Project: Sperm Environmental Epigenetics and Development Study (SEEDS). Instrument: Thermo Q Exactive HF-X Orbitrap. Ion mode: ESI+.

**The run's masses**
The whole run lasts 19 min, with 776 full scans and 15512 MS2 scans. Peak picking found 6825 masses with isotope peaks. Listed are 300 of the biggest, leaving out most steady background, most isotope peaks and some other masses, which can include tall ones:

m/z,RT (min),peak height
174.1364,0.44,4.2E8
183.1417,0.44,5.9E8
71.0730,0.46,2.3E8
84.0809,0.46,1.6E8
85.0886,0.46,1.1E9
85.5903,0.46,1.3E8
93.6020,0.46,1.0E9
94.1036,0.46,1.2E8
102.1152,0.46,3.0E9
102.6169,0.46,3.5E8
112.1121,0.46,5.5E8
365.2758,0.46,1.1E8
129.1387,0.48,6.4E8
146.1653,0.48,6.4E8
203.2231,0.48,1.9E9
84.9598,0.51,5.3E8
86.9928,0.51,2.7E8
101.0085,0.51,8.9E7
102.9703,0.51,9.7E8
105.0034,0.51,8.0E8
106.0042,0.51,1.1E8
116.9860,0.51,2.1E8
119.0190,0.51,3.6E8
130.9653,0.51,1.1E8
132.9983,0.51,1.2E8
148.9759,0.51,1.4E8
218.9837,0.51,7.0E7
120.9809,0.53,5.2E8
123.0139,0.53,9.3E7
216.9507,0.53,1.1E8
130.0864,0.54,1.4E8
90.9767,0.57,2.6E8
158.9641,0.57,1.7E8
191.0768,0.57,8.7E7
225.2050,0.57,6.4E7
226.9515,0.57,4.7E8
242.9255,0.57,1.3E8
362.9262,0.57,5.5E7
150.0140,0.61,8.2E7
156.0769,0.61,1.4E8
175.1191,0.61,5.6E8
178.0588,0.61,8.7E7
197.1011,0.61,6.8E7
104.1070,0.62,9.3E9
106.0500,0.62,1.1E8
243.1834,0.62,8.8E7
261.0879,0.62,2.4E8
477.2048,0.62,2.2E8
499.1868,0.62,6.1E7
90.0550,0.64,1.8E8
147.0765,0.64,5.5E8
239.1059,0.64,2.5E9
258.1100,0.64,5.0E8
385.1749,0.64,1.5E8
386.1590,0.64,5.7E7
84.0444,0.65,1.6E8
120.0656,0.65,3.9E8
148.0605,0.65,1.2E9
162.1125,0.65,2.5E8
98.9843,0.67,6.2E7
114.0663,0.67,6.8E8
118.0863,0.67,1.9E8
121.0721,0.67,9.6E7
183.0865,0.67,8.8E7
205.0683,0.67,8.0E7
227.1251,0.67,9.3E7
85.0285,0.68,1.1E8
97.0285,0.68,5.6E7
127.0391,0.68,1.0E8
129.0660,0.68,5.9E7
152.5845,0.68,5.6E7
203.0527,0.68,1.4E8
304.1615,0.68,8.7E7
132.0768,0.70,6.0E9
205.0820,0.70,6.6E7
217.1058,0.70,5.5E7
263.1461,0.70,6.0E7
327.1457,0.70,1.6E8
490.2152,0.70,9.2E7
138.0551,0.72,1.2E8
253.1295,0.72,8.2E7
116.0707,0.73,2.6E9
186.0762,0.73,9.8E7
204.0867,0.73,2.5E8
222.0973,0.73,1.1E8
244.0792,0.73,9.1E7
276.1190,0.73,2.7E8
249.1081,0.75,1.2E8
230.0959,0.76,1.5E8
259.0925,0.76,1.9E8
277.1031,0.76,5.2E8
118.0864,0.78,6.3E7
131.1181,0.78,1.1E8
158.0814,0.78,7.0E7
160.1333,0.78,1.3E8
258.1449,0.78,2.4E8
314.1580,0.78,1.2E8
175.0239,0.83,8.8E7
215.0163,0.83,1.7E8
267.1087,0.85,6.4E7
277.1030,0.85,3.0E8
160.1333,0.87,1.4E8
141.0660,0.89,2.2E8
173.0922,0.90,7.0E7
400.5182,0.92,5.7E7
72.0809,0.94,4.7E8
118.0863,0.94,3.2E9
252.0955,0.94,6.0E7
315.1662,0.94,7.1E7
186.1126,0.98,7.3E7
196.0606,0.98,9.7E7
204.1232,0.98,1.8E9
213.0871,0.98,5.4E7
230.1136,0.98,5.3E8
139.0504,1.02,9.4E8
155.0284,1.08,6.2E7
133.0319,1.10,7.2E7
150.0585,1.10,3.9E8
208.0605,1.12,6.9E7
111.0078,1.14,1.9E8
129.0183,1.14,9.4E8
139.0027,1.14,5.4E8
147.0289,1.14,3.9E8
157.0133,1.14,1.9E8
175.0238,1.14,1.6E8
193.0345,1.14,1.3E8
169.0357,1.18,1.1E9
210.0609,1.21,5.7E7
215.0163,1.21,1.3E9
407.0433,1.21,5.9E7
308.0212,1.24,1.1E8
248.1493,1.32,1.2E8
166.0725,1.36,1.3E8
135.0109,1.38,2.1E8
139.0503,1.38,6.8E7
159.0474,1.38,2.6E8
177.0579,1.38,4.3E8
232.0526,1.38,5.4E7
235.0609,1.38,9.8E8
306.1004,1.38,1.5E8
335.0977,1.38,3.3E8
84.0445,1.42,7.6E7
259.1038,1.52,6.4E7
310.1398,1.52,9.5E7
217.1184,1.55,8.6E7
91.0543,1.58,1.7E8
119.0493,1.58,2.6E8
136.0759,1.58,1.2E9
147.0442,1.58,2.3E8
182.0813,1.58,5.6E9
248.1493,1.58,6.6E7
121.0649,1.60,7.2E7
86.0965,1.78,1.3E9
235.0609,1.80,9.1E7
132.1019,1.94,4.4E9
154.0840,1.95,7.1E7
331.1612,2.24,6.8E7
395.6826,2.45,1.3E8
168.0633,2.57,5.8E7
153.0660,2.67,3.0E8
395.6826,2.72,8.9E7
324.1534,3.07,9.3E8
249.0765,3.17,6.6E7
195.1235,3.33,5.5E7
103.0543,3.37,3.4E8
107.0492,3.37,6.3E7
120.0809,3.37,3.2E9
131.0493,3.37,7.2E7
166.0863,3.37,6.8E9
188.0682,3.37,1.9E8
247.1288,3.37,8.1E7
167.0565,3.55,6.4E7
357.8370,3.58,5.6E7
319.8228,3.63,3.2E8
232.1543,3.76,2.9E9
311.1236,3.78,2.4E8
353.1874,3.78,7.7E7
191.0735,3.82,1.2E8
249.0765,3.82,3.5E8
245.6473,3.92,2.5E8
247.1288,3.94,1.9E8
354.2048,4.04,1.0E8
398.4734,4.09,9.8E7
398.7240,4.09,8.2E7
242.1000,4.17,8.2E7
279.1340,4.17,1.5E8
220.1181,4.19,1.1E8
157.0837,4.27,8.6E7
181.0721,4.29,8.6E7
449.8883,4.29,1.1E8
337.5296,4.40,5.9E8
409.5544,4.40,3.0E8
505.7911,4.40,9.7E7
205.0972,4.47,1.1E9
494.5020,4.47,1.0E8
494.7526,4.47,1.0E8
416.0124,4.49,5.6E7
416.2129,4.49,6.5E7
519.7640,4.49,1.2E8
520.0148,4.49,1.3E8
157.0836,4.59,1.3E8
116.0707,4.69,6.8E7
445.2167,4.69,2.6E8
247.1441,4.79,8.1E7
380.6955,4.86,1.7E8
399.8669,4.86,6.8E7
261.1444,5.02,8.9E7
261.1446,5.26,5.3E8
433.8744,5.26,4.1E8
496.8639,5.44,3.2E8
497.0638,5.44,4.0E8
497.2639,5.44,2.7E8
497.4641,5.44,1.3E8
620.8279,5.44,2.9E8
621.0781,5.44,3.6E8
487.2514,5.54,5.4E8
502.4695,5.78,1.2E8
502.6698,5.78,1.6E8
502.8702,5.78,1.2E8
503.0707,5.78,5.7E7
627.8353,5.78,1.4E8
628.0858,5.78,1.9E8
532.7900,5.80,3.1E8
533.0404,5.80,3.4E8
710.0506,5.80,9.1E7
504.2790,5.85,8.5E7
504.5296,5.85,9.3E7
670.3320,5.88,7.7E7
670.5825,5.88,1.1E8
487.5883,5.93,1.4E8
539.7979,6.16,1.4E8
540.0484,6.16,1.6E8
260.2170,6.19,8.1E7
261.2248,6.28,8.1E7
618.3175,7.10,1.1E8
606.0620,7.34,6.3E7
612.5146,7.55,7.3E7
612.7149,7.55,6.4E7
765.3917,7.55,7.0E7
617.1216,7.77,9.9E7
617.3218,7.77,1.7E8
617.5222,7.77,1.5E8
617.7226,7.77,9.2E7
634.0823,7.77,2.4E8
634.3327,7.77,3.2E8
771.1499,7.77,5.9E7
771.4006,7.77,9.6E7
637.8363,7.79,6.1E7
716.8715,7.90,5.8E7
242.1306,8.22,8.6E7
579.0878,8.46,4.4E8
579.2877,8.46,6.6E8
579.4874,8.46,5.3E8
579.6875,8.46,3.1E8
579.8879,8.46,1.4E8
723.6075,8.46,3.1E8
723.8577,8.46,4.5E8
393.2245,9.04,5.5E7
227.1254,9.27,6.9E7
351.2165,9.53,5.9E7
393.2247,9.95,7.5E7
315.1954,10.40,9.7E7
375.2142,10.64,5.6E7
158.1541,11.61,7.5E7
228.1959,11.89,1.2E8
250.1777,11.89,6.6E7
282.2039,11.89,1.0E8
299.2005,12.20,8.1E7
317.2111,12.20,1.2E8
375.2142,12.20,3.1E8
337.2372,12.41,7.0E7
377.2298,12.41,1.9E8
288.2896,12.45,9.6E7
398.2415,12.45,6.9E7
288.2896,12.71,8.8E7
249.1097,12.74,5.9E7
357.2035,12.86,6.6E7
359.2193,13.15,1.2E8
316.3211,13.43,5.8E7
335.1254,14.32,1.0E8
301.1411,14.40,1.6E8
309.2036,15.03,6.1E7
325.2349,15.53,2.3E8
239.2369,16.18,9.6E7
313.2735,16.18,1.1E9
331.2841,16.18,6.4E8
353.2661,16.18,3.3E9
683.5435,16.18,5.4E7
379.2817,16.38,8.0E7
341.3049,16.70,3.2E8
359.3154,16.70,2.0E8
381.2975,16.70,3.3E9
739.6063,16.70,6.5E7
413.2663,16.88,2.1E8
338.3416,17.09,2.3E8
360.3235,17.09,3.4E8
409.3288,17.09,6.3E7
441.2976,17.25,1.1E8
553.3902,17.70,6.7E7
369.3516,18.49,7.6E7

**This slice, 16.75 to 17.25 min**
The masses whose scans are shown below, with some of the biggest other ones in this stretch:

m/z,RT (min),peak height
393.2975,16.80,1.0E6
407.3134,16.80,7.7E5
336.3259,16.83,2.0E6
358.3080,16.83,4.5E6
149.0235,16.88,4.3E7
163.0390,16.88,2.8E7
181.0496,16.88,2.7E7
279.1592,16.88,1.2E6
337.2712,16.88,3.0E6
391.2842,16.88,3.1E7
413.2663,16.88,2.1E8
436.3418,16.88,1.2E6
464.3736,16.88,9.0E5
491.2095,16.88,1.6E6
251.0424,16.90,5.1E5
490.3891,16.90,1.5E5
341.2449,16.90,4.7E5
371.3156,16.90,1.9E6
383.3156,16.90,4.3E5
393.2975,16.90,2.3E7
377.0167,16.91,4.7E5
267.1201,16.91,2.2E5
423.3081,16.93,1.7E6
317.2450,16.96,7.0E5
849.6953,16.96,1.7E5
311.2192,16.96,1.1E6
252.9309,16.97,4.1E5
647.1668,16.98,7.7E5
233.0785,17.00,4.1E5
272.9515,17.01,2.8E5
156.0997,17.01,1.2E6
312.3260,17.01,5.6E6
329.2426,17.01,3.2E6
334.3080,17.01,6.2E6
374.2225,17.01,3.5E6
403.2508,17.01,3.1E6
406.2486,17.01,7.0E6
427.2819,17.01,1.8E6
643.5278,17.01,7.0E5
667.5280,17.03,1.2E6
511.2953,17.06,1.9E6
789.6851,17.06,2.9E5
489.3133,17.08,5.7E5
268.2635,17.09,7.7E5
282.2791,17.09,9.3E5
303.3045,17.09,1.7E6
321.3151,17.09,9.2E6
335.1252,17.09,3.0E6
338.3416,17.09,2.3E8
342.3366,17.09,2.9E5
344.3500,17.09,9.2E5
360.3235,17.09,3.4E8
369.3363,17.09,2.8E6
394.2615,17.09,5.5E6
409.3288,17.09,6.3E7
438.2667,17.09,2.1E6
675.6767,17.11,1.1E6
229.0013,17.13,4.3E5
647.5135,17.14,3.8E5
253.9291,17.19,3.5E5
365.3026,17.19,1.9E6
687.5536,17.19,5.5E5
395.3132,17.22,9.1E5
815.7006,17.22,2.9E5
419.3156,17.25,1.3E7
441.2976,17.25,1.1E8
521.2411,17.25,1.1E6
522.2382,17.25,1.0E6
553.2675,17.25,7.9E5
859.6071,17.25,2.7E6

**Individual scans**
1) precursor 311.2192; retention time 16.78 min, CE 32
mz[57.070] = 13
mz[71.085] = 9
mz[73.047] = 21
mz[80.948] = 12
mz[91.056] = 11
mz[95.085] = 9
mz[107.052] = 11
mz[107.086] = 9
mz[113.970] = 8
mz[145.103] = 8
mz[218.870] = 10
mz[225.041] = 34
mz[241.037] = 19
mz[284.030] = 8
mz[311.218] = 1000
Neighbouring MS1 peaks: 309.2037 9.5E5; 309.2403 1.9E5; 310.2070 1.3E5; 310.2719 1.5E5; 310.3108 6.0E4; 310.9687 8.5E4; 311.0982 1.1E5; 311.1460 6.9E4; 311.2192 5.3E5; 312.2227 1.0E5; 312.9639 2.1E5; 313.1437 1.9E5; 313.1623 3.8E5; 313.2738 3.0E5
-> Likely siloxane background ion. (p = 0.95)

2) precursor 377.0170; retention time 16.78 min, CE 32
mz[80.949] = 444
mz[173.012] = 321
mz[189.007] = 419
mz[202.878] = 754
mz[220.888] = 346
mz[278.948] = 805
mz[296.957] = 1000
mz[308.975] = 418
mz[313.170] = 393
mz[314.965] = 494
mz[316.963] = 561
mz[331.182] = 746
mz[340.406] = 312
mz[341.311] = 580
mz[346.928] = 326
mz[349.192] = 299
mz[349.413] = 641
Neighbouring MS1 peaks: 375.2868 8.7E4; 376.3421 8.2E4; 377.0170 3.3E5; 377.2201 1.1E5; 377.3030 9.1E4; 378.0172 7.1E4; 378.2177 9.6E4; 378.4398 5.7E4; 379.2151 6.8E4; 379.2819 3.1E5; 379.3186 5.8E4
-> Likely inorganic or metal-containing ion. A better scan would help confirm this. (p = 0.78)

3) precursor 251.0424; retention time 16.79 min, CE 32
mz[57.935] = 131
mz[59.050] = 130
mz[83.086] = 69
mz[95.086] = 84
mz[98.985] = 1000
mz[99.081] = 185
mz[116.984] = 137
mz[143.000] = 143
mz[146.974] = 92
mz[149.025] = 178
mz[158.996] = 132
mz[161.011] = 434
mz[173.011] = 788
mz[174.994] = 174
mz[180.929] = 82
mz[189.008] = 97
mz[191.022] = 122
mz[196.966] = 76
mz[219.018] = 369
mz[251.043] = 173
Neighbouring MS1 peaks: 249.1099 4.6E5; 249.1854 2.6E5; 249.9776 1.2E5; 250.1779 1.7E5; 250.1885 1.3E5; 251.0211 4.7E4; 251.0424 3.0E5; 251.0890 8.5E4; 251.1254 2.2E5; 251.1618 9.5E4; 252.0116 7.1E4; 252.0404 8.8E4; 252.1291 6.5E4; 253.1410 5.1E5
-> Likely metal adduct ion. (p = 0.53) The spectrum may be mixed.

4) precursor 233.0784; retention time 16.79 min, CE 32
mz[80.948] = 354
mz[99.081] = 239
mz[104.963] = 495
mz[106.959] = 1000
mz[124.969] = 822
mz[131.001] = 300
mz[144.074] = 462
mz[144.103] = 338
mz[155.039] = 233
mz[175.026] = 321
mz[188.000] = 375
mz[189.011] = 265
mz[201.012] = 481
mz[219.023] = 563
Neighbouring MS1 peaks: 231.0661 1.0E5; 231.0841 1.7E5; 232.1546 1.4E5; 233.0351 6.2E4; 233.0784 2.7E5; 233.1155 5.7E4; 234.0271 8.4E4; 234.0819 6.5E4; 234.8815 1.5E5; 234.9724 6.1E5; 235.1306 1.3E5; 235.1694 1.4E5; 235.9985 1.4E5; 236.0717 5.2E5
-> Small ions: 99.081 C6H11O+.

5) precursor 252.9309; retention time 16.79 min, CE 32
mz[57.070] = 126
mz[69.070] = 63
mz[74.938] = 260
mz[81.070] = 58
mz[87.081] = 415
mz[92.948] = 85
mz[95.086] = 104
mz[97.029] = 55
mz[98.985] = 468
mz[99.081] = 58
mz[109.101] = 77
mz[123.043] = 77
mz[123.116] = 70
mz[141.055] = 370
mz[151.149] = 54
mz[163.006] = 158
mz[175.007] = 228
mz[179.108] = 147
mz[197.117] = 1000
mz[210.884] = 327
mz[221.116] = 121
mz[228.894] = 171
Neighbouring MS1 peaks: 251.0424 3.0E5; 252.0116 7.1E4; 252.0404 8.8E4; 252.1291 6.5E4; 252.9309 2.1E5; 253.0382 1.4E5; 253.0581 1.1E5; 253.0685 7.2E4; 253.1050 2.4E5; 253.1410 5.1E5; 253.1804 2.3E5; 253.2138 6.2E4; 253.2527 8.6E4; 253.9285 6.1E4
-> Losses from the precursor: C3H6 to 210.884. The spectrum may be mixed.

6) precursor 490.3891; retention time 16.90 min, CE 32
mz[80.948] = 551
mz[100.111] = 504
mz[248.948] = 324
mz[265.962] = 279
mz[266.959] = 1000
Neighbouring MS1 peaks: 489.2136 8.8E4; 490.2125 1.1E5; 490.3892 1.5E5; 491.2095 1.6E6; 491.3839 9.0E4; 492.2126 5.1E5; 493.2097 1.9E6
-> Best ion formula, uncertain: C30H52NO4+. Some main peaks are unassigned, so the spectrum may be mixed.

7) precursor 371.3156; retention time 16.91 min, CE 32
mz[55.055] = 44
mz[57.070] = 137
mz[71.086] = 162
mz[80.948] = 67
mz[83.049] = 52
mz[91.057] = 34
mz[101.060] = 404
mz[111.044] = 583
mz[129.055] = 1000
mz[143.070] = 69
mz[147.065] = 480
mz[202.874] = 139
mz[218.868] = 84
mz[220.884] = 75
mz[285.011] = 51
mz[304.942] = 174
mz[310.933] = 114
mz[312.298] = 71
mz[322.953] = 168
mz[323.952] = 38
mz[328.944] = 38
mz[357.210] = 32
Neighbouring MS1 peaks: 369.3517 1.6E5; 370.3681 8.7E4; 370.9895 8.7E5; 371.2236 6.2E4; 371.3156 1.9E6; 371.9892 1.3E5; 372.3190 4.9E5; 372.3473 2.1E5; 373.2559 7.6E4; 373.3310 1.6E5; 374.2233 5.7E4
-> Tentative: Di(2-ethylhexyl) adipate (C22H42O4, [M+H]+), C(CC)(CCCC)COC(=O)CCCCC(=O)OCC(CC)CCCC, or a close isomer. Compound class: Lipids and lipid-like molecules > Fatty Acyls.
Assigned peaks:
147.065: C6H11O4+
129.055: C6H9O3+
111.044: C6H7O2+
101.060: C5H9O2+
83.049: C5H7O+
71.086: C5H11+
57.070: C4H9+
55.055: C4H7+

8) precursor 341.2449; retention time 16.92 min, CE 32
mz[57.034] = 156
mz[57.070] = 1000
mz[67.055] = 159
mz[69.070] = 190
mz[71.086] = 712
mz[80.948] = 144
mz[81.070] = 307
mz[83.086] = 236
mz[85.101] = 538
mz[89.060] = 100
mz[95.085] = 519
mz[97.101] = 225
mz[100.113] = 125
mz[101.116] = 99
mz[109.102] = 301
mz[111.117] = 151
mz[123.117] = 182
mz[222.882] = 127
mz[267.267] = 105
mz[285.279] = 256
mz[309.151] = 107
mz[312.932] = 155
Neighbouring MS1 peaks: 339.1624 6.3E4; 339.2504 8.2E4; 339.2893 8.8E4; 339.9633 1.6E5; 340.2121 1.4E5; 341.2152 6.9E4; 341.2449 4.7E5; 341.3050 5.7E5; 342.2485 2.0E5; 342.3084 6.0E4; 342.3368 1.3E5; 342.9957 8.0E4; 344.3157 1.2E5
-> Composition C21H34NaO2+; not identified further. Another ion of the same compound would help confirm this. (p = 0.92).
Assigned peaks:
123.117: C9H15+
111.117: C8H15+
109.102: C8H13+
97.101: C7H13+
95.085: C7H11+
85.101: C6H13+
83.086: C6H11+
81.070: C6H9+
71.086: C5H11+
69.070: C5H9+
67.055: C5H7+
57.070: C4H9+
57.034: C3H5O+

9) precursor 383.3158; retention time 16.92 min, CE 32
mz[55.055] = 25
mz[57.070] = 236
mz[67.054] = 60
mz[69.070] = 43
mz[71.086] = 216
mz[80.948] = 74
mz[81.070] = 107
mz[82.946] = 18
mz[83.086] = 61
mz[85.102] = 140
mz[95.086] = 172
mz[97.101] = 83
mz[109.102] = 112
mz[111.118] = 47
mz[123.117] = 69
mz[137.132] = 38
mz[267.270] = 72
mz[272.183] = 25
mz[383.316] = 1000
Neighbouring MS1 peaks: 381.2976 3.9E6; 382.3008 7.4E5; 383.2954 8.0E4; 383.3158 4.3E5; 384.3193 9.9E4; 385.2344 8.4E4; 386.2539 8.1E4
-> Composition C23H43O4+; not identified further. (p = 1.00). Likely class: Glycerolipids.
Assigned peaks:
383.316: C23H43O4+ precursor
137.132: C10H17+
123.117: C9H15+
111.118: C8H15+
109.102: C8H13+
97.101: C7H13+
95.086: C7H11+
85.102: C6H13+
83.086: C6H11+
81.070: C6H9+
71.086: C5H11+
69.070: C5H9+
67.054: C5H7+
57.070: C4H9+
55.055: C4H7+

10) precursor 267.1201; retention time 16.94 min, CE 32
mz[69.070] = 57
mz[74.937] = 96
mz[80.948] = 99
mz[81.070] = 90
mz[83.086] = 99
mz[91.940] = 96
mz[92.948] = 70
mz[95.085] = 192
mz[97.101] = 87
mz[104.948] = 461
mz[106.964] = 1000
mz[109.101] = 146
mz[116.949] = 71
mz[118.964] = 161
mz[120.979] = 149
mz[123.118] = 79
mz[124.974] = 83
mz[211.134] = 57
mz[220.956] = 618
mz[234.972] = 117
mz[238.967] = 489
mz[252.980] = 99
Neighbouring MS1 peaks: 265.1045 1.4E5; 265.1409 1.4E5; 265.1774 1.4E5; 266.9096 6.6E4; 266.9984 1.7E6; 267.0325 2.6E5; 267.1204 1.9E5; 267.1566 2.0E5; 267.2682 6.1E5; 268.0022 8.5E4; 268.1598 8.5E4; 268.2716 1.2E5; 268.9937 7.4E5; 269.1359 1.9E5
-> Small ions: 109.101 C8H13+, 97.101 C7H13+, 95.085 C7H11+, 83.086 C6H11+, 81.070 C6H9+, 69.070 C5H9+. The spectrum may be mixed.

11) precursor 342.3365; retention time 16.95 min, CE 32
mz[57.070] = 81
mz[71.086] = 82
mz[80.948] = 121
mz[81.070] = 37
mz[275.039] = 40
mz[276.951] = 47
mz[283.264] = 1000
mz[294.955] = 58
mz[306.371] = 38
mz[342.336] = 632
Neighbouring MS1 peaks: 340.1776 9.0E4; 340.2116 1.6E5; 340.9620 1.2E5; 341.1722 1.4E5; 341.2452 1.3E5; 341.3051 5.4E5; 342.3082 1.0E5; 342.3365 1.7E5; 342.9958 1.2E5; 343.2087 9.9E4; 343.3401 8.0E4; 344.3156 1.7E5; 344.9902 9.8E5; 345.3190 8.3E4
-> C21H44NO2+; most likely C21H44NO2 as [M]+. No structure assigned. (p = 0.92).
Assigned peaks:
342.336: C21H44NO2+ precursor
283.264: C18H35O2+
71.086: C5H11+
57.070: C4H9+
Chance of each structure for C21H44NO2 [M]+:
hexadecanoylcholine, CCCCCCCCCCCCCCCC(=O)OCC[N+](C)(C)C (53%)
none of these (47%)

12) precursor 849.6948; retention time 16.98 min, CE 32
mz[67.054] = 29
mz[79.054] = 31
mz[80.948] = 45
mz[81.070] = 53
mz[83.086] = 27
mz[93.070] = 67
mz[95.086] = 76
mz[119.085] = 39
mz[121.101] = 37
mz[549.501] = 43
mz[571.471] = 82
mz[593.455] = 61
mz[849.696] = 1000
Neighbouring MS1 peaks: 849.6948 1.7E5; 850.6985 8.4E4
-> Best ion formula, uncertain: C53H94NaO6+.
Assigned peaks:
849.696: C53H94NaO6+ precursor
593.455: C37H62NaO4+
571.471: C35H64NaO4+
549.501: C37H66NaO+
121.101: C9H13+
95.086: C7H11+
93.070: C7H9+
83.086: C6H11+
81.070: C6H9+
79.054: C6H7+
67.054: C5H7+

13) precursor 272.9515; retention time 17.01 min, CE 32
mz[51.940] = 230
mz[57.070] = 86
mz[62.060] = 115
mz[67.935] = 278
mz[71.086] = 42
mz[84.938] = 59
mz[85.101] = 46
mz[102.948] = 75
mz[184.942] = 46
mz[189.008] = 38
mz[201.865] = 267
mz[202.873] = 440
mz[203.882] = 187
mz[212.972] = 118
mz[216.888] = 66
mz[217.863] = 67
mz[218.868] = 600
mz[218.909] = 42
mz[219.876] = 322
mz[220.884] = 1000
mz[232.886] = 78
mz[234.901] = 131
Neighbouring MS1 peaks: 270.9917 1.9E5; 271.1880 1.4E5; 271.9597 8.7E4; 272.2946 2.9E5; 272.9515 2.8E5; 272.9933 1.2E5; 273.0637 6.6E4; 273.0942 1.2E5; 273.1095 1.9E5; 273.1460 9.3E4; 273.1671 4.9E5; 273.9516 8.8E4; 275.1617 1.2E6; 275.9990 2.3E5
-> Likely inorganic or metal-containing ion. (p = 0.80) The spectrum may be mixed.

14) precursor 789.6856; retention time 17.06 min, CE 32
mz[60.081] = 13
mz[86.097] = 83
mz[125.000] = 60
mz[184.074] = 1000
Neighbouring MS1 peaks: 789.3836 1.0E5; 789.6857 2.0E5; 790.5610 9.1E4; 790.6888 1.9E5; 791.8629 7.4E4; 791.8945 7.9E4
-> C45H94N2O6P+; most likely C45H93N2O6P as [M+H]+. No structure assigned. (p = 0.97). Likely class: Sphingolipids.
Assigned peaks:
184.074: C5H15NO4P+
125.000: C2H6O4P+
86.097: C5H12N+

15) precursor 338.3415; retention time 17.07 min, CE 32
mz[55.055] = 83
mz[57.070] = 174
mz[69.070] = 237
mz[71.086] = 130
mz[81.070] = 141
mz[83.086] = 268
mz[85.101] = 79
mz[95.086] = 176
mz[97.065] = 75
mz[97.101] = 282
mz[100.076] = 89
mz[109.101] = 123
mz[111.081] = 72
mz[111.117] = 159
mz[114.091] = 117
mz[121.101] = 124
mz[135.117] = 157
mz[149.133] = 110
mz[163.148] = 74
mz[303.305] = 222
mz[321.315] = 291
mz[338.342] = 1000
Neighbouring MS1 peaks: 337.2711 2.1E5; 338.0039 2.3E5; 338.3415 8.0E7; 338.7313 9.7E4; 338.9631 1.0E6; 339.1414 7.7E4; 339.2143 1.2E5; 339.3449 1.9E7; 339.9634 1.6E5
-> Composition C22H44NO+; not identified further. (p = 1.00). Likely class: Fatty Acyls. May be an in-source fragment.
Assigned peaks:
338.342: C22H44NO+ precursor
321.315: C22H41O+
303.305: C22H39+
163.148: C12H19+
149.133: C11H17+
135.117: C10H15+
121.101: C9H13+
114.091: C6H12NO+
111.117: C8H15+
111.081: C7H11O+
109.101: C8H13+
100.076: C5H10NO+
97.101: C7H13+
97.065: C6H9O+
95.086: C7H11+
85.101: C6H13+
83.086: C6H11+
81.070: C6H9+
71.086: C5H11+
69.070: C5H9+
57.070: C4H9+
55.055: C4H7+

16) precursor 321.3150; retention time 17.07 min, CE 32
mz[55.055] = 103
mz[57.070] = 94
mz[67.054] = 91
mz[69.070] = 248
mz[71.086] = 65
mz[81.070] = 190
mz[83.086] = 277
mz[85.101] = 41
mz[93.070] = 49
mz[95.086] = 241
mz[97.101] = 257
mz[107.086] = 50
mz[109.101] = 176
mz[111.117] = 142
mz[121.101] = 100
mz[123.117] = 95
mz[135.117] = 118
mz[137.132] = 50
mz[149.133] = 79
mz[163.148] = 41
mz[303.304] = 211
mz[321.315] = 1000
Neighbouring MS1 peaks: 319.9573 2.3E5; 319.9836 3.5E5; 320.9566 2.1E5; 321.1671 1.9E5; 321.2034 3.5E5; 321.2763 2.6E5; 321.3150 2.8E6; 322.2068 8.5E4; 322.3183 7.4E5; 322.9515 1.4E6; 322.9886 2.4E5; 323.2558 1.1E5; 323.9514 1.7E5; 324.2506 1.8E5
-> Appears at about the same time as scan 15, whose fragments include this mass, so it may be a piece formed before the scan. Going by this scan only: Composition C22H41O+; not identified further. (p = 1.00). Likely class: Fatty Acyls. May be an in-source fragment.
Assigned peaks:
321.315: C22H41O+ precursor
303.304: C22H39+
163.148: C12H19+
149.133: C11H17+
137.132: C10H17+
135.117: C10H15+
123.117: C9H15+
121.101: C9H13+
111.117: C8H15+
109.101: C8H13+
107.086: C8H11+
97.101: C7H13+
95.086: C7H11+
93.070: C7H9+
85.101: C6H13+
83.086: C6H11+
81.070: C6H9+
71.086: C5H11+
69.070: C5H9+
67.054: C5H7+
57.070: C4H9+
55.055: C4H7+

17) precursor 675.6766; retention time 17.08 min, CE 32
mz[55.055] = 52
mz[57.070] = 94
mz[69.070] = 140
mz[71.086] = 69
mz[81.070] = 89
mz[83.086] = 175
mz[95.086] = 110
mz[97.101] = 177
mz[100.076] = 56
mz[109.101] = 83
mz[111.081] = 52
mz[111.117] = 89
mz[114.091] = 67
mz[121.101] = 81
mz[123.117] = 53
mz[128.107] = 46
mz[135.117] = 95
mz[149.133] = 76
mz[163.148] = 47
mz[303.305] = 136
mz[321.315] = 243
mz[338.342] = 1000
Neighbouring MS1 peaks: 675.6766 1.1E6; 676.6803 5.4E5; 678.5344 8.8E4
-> Composition C44H87N2O2+; not identified further. (p = 0.99). Likely class: Fatty Acyls.
Assigned peaks:
338.342: C22H44NO+
321.315: C22H41O+
303.305: C22H39+
163.148: C12H19+
149.133: C11H17+
135.117: C10H15+
128.107: C7H14NO+
123.117: C9H15+
121.101: C9H13+
114.091: C6H12NO+
111.117: C8H15+
111.081: C7H11O+
109.101: C8H13+
100.076: C5H10NO+
97.101: C7H13+
95.086: C7H11+
83.086: C6H11+
81.070: C6H9+
71.086: C5H11+
69.070: C5H9+
57.070: C4H9+
55.055: C4H7+

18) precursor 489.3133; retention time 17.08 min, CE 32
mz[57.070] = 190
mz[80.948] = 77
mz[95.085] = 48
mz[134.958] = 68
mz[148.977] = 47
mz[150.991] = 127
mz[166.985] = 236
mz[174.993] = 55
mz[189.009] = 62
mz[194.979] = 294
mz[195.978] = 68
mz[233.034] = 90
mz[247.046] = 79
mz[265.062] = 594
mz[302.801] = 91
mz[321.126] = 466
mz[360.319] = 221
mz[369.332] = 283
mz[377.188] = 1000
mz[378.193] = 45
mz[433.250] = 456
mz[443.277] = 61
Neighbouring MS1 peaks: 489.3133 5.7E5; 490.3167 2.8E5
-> Losses from the precursor: C4H8 to 433.250. Small ions: 57.070 C4H9+.

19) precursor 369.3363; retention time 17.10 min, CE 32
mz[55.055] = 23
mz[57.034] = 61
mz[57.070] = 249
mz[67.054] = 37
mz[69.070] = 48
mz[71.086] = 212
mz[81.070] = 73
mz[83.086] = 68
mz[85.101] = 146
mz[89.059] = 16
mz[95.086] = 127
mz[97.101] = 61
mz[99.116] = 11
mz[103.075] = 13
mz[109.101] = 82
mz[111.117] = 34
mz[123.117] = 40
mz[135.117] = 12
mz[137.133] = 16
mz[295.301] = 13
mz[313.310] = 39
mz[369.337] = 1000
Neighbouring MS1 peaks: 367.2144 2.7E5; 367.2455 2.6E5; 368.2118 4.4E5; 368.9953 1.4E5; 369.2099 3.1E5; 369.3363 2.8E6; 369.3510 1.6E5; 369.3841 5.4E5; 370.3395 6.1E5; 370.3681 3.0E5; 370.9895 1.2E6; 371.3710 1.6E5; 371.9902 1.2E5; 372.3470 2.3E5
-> Composition C23H45O3+; not identified further. (p = 1.00).
Assigned peaks:
369.337: C23H45O3+ precursor
313.310: C20H41O2+
295.301: C20H39O+
137.133: C10H17+
135.117: C10H15+
123.117: C9H15+
111.117: C8H15+
109.101: C8H13+
103.075: C5H11O2+
99.116: C7H15+
97.101: C7H13+
95.086: C7H11+
85.101: C6H13+
83.086: C6H11+
81.070: C6H9+
71.086: C5H11+
69.070: C5H9+
67.054: C5H7+
57.070: C4H9+
57.034: C3H5O+
55.055: C4H7+

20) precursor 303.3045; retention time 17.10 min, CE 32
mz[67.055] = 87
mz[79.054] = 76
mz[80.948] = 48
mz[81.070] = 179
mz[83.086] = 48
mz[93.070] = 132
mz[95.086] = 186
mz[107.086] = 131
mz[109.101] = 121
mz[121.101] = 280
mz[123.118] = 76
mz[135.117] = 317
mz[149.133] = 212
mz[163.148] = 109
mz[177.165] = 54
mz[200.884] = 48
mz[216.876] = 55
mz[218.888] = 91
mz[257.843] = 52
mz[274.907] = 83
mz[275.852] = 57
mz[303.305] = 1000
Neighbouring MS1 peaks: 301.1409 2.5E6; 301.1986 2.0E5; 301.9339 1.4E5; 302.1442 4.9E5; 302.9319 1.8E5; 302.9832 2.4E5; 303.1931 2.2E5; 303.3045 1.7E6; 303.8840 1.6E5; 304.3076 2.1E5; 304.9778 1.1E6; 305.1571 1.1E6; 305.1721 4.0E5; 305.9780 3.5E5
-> Elutes with scan 15, whose fragments include this mass, so it may be a piece broken off in the ion source. Going by this scan only: Composition C22H39+; not identified further. May be an in-source fragment. (p = 0.98).
Assigned peaks:
303.305: C22H39+ precursor
163.148: C12H19+
149.133: C11H17+
135.117: C10H15+
123.118: C9H15+
121.101: C9H13+
109.101: C8H13+
107.086: C8H11+
95.086: C7H11+
93.070: C7H9+
83.086: C6H11+
81.070: C6H9+
79.054: C6H7+
67.055: C5H7+

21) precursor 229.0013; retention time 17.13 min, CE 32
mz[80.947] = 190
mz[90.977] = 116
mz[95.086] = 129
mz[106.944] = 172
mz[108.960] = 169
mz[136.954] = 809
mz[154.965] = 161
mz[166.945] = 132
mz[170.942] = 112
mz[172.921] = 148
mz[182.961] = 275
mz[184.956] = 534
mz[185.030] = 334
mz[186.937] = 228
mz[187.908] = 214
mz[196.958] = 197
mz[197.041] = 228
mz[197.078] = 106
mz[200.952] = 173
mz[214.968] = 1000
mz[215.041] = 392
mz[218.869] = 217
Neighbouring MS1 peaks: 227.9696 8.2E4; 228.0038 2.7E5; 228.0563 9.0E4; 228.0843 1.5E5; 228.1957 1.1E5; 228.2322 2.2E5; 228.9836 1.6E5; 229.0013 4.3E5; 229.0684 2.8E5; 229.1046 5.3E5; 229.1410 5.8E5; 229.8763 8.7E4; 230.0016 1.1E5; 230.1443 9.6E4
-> Likely inorganic or metal-containing ion. (p = 0.80) The spectrum may be mixed.

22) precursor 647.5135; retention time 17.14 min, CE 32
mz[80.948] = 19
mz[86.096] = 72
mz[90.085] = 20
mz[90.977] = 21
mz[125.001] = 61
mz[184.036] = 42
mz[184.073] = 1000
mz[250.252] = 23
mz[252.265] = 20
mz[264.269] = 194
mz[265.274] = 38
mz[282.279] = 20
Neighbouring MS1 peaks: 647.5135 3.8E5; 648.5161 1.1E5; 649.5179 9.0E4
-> Level 3: SM 30:1;O2 | C35H71N2O6P | [M+H]+.
Assigned peaks:
264.269: C18H34N+
184.073: C5H15NO4P+
125.001: C2H6O4P+
86.096: C5H12N+

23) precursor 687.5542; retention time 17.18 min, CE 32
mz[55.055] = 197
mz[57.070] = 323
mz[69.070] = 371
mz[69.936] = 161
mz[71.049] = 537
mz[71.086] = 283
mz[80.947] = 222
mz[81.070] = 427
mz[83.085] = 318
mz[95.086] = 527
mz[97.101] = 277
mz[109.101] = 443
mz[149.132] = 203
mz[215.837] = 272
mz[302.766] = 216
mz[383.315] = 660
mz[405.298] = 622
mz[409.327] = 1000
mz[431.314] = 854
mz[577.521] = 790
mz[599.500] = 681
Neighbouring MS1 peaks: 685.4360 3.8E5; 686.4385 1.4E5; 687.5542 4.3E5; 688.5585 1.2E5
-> Composition C41H76NaO6+; not identified further. (p = 1.00). Likely class: Glycerolipids.
Assigned peaks:
599.500: C37H68NaO4+
577.521: C37H69O4+
431.314: C25H44NaO4+
405.298: C23H42NaO4+
383.315: C23H43O4+
149.132: C11H17+
109.101: C8H13+
97.101: C7H13+
95.086: C7H11+
83.085: C6H11+
81.070: C6H9+
71.086: C5H11+
71.049: C4H7O+
69.070: C5H9+
57.070: C4H9+
55.055: C4H7+

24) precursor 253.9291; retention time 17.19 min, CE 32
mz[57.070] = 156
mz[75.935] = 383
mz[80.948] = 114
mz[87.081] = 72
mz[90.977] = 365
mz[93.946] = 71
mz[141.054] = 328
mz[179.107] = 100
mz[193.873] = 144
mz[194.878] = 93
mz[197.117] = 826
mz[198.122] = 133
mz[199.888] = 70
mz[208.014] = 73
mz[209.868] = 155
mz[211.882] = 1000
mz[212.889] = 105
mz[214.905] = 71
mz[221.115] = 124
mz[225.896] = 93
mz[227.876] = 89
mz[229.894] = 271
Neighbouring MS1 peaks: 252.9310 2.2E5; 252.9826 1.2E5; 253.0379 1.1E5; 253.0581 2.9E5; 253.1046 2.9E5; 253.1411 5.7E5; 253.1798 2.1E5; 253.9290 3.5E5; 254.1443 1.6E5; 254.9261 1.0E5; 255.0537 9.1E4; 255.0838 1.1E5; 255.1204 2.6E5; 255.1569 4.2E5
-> Losses from the precursor: C3H6 to 211.882. The spectrum may be mixed.

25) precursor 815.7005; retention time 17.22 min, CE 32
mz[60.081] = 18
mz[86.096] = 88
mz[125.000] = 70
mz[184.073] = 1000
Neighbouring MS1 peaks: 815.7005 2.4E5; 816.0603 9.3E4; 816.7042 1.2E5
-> Lipid SM 42:1;O2 (C47H95N2O6P, [M+H]+); chains and positions are not fixed. (p = 0.93).
Assigned peaks:
184.073: C5H15NO4P+
125.000: C2H6O4P+
86.096: C5H12N+

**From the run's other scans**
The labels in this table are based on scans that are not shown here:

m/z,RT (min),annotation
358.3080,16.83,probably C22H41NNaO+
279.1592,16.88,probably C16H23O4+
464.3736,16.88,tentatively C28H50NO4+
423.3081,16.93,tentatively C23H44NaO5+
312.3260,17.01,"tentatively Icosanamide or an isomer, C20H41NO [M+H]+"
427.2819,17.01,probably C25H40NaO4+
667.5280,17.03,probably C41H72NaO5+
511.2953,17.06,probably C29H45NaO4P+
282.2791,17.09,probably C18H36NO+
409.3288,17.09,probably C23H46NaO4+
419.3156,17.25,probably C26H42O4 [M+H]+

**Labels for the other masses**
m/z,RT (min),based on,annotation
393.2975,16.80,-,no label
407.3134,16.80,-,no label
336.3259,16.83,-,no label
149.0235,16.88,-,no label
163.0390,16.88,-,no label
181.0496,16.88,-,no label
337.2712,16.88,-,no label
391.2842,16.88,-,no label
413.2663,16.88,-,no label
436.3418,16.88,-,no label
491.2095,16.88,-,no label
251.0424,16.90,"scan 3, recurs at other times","probably a metal adduct ion (perhaps background, or a peak's tail)"
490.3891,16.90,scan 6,tentatively C30H52NO4+ (the spectrum may be mixed)
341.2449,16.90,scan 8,probably C21H34NaO2+
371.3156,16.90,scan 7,"tentatively Di(2-ethylhexyl) adipate or an isomer, C22H42O4 [M+H]+, usually a lab contaminant"
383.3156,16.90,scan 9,C23H43O4+
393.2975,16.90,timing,"probably [M+Na]+ of the molecule that gives 371.3156 (tentatively Di(2-ethylhexyl) adipate or an isomer), usually a lab contaminant"
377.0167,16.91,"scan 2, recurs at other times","probably an inorganic or metal-containing ion (perhaps background, or a peak's tail)"
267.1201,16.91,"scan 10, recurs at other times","no label (perhaps background, or a peak's tail)"
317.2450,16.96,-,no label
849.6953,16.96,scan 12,tentatively C53H94NaO6+
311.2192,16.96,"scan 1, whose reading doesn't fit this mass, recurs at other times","no label (perhaps background, or a peak's tail)"
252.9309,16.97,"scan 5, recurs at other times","no label (perhaps background, or a peak's tail)"
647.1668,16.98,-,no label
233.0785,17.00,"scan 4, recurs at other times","no label (perhaps background, or a peak's tail)"
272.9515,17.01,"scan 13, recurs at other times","probably an inorganic or metal-containing ion (perhaps background, or a peak's tail)"
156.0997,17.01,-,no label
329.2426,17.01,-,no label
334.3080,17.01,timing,probably [M+Na]+ of the molecule that gives 312.3260 (tentatively Icosanamide or an isomer)
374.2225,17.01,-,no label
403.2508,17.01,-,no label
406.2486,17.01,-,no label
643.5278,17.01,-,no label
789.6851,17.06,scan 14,probably C45H93N2O6P [M+H]+
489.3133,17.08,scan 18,no label
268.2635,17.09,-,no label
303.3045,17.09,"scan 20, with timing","C22H39+, probably an in-source fragment of the molecule that gives 338.3416 (C22H44NO+)"
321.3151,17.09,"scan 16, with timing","C22H41O+, probably an in-source fragment of the molecule that gives 338.3416 (C22H44NO+)"
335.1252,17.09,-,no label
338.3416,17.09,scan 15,C22H44NO+
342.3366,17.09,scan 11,probably C21H44NO2 [M]+
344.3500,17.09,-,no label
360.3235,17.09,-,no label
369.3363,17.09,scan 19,C23H45O3+
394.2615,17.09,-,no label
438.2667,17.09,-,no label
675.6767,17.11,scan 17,C44H87N2O2+
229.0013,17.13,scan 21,probably an inorganic or metal-containing ion
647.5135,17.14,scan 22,"SM 30:1;O2, C35H71N2O6P [M+H]+"
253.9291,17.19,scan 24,no label
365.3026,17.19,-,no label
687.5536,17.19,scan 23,C41H76NaO6+
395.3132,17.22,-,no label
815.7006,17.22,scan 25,"SM 42:1;O2, C47H95N2O6P [M+H]+"
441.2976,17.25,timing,probably [M+Na]+ of the molecule that gives 419.3156 (C26H42O4)
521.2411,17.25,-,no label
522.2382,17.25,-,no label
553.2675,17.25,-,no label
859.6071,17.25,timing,probably [2M+Na]+ of the molecule that gives 419.3156 (C26H42O4)

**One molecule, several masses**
- At 16.90 min, 2 masses probably come from one molecule, tentatively Di(2-ethylhexyl) adipate or an isomer (C22H42O4), usually a lab contaminant: 371.3156 [M+H]+ and 393.2975 [M+Na]+.
- At 17.01 min, 2 masses probably come from one molecule, tentatively Icosanamide or an isomer (C20H41NO): 312.3260 [M+H]+ and 334.3080 [M+Na]+.
- At 17.25 min, 3 masses probably come from one molecule, C26H42O4: 419.3156 [M+H]+, 441.2976 [M+Na]+ and 859.6071 [2M+Na]+.